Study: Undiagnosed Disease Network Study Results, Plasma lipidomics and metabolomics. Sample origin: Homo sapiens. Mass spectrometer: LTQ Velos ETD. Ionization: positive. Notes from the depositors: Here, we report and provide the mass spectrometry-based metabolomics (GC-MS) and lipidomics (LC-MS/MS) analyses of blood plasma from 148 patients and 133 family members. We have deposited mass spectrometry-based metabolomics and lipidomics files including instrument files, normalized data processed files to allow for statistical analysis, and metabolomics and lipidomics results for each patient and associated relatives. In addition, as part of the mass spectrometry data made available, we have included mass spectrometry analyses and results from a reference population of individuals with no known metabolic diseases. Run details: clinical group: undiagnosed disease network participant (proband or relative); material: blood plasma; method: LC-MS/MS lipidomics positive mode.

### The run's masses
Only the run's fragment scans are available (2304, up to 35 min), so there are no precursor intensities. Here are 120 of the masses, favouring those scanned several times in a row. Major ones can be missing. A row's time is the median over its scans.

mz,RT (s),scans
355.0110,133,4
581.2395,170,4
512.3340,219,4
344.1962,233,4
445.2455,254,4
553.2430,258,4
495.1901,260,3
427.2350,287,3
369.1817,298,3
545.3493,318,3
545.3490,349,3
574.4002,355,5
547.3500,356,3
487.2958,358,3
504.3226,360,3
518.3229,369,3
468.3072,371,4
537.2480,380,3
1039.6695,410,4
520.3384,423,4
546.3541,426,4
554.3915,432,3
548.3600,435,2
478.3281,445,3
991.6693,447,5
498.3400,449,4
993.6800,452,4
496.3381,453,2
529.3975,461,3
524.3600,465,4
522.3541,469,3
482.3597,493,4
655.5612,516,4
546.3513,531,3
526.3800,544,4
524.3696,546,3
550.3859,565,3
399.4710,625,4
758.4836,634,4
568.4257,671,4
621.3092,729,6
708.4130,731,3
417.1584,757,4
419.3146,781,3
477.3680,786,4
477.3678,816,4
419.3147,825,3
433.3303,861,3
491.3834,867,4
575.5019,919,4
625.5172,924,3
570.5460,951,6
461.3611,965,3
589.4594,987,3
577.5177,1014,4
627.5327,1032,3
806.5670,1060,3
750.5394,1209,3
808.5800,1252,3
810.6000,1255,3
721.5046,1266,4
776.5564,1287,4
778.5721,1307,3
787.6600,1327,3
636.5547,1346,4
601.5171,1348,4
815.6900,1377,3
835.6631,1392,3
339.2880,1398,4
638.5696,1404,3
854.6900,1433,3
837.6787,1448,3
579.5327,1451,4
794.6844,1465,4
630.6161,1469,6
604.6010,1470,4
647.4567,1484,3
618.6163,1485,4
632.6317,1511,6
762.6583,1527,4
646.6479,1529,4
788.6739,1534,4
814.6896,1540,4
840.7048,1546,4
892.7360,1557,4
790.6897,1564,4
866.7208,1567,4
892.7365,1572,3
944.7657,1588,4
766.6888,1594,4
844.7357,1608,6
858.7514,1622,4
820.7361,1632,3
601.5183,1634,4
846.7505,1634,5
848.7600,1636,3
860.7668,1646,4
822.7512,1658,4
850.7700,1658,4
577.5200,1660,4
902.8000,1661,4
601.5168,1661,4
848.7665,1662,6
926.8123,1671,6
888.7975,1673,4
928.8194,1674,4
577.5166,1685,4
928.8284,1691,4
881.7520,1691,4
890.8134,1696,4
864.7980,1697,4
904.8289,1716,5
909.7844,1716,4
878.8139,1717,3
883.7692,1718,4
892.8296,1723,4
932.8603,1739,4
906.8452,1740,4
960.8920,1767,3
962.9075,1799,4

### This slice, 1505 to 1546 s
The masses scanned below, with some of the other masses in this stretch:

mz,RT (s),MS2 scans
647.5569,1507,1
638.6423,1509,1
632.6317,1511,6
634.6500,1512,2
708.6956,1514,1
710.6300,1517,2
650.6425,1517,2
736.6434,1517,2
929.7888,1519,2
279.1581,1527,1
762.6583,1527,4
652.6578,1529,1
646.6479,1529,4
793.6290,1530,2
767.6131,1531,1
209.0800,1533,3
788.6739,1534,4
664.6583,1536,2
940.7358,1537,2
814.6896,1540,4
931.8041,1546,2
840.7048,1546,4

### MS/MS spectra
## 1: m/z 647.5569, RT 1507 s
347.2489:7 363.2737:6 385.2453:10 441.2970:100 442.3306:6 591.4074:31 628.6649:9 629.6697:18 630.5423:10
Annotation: Best ion formula, uncertain: C39H76NaO5+. Another ion of the same compound would help confirm this.

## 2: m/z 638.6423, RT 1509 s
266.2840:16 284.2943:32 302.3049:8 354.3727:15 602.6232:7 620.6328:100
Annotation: Probably Cer 41:0;O2, C41H83NO3, as [M+H]+. Confidence 0.82.
Annotated peaks: m/z 266.2840 C18H36N+; m/z 284.2943 C18H38NO+; m/z 302.3049 C18H40NO2+; m/z 354.3727 C23H48NO+; m/z 602.6232 C41H80NO+; m/z 620.6328 C41H82NO2+

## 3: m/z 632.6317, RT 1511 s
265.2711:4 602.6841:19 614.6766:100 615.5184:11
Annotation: Composition C42H82NO2+; not identified further. This scan alone may not settle the call. Some main peaks are unassigned, so the spectrum may be mixed.

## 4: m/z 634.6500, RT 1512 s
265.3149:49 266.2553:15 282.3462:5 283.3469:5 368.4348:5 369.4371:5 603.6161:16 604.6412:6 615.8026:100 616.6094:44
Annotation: Best ion formula, uncertain: C42H84NO2+. This scan alone may not settle the call. Some main peaks are unassigned, so the spectrum may be mixed.

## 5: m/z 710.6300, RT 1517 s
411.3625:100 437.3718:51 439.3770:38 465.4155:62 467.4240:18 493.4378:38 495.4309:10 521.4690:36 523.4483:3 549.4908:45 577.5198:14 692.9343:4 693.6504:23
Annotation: Best ion formula, uncertain: C43H84NO6+. This scan alone may not settle the call.

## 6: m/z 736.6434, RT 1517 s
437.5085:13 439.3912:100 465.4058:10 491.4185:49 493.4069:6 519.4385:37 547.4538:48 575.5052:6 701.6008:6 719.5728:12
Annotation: Composition C45H86NO6+; not identified further. Some main peaks are unassigned, so the spectrum may be mixed.

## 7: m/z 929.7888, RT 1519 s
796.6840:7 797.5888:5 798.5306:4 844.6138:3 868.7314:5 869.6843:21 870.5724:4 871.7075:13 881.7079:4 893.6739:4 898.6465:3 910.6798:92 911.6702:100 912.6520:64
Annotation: Best ion formula, uncertain: C57H105N2O7+. Another ion of the same compound would help confirm this.

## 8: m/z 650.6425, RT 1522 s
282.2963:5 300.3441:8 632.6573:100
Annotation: Best ion formula, uncertain: C42H84NO3+. Some main peaks are unassigned, so the spectrum may be mixed.

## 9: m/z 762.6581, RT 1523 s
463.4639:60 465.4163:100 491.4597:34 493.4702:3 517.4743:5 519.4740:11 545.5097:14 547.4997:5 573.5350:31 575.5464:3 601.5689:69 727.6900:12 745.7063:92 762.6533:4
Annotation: Best ion formula, uncertain: C47H88NO6+.

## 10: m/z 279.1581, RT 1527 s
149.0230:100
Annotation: Ion C16H23O4+, likely [M+H]+ of C16H22O4; structure open. Confidence 0.77. Class: Benzene and substituted derivatives.
Annotated peaks: m/z 149.0230 C8H5O3+
Ranked candidates for C16H22O4 [M+H]+: Dibutyl phthalate, CCCCOC(=O)c1ccccc1C(=O)OCCCC 27%; Diisobutyl phthalate, CC(C)COC(=O)c1ccccc1C(=O)OCC(C)C 7%; Octyl hydrogen phthalate, CCCCCCCCOC(=O)c1ccccc1C(=O)O 7%; not listed 59%

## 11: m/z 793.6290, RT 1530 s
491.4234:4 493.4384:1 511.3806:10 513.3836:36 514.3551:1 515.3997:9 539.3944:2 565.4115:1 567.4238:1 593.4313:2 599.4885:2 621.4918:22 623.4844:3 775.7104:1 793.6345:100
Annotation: Composition C49H86NaO6+; not identified further. This scan alone may not settle the call.

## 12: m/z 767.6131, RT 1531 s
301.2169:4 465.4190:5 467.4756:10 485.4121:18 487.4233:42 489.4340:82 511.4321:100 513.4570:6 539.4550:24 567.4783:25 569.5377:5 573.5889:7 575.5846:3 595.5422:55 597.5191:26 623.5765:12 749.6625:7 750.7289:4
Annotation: Best ion formula, uncertain: C47H84NaO6+.
Annotated peaks: m/z 301.2169 C20H29O2+; m/z 511.4321 C29H60NaO5+; m/z 567.4783 C38H63O3+; m/z 597.5191 C38H70NaO3+; m/z 623.5765 C43H75O2+

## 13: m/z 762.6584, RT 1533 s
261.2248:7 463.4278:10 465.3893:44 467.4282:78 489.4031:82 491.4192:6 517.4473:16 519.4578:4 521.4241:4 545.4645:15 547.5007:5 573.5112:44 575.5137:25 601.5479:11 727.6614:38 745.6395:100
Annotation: Best ion formula, uncertain: C47H88NO6+.

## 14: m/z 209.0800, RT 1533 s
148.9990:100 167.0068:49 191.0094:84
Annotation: Best ion formula, uncertain: C11H13O4+. This scan alone may not settle the call. Some main peaks are unassigned, so the spectrum may be mixed.

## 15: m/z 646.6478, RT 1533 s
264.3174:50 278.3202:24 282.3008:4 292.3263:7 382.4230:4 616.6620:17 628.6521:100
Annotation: Best ion formula, uncertain: C43H84NO2+. This scan alone may not settle the call. Some main peaks are unassigned, so the spectrum may be mixed.

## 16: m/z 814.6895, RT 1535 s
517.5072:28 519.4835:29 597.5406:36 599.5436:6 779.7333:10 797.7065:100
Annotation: Best ion formula, uncertain: C51H92NO6+. This scan alone may not settle the call. Some main peaks are unassigned, so the spectrum may be mixed.

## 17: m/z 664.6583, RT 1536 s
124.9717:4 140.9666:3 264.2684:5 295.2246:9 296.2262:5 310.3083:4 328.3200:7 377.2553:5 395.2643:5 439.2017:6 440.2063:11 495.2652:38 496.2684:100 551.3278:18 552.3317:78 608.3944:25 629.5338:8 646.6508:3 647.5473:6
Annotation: Best ion formula, uncertain: C43H86NO3+. Some main peaks are unassigned, so the spectrum may be mixed.

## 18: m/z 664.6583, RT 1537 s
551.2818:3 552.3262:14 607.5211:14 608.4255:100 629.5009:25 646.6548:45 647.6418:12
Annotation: Best ion formula, uncertain: C43H86NO3+. Some main peaks are unassigned, so the spectrum may be mixed.

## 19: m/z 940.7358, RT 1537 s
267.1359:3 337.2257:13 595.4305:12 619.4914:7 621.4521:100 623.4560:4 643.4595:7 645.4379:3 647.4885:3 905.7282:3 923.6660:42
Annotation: Best ion formula, uncertain: C61H98NO6+.
Annotated peaks: m/z 619.4914 C38H67O6+; m/z 621.4521 C40H61O5+

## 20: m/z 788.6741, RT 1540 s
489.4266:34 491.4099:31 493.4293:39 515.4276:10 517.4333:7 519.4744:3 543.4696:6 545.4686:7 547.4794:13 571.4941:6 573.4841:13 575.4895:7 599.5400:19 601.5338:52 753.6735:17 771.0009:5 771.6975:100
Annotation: Best ion formula, uncertain: C49H90NO6+. Some main peaks are unassigned, so the spectrum may be mixed.

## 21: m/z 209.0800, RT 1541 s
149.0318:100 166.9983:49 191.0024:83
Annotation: Best ion formula, uncertain: C11H13O4+. Some main peaks are unassigned, so the spectrum may be mixed.

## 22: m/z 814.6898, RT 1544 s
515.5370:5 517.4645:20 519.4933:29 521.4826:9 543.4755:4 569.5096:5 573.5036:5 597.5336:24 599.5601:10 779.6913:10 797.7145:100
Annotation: Composition C51H92NO6+; not identified further. This scan alone may not settle the call. Some main peaks are unassigned, so the spectrum may be mixed.

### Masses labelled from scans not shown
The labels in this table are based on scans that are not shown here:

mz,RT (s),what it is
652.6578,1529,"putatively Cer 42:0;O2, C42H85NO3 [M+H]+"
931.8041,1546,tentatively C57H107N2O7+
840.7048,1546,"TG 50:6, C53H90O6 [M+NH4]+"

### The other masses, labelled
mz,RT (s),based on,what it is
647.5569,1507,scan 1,tentatively C39H76NaO5+
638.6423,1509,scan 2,"likely Cer 41:0;O2, C41H83NO3 [M+H]+"
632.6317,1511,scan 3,probably C42H82NO2+ (the spectrum may be mixed)
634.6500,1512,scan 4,tentatively C42H84NO2+ (the spectrum may be mixed)
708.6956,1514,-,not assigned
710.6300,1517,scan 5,tentatively C43H84NO6+
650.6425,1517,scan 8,tentatively C42H84NO3+ (the spectrum may be mixed)
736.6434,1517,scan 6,probably C45H86NO6+ (the spectrum may be mixed)
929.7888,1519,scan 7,tentatively C57H105N2O7+
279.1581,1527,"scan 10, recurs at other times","probably C16H22O4 [M+H]+ (perhaps background, or a peak's tail)"
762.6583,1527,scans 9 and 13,tentatively C47H88NO6+
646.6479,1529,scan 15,tentatively C43H84NO2+ (the spectrum may be mixed)
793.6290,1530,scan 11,probably C49H86NaO6+
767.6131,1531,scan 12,tentatively C47H84NaO6+
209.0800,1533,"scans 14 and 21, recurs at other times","tentatively C11H13O4+ (the spectrum may be mixed) (perhaps background, or a peak's tail)"
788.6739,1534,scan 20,tentatively C49H90NO6+ (the spectrum may be mixed)
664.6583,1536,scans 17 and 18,tentatively C43H86NO3+ (the spectrum may be mixed)
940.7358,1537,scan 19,tentatively C61H98NO6+
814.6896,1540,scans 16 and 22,tentatively C51H92NO6+ (the spectrum may be mixed)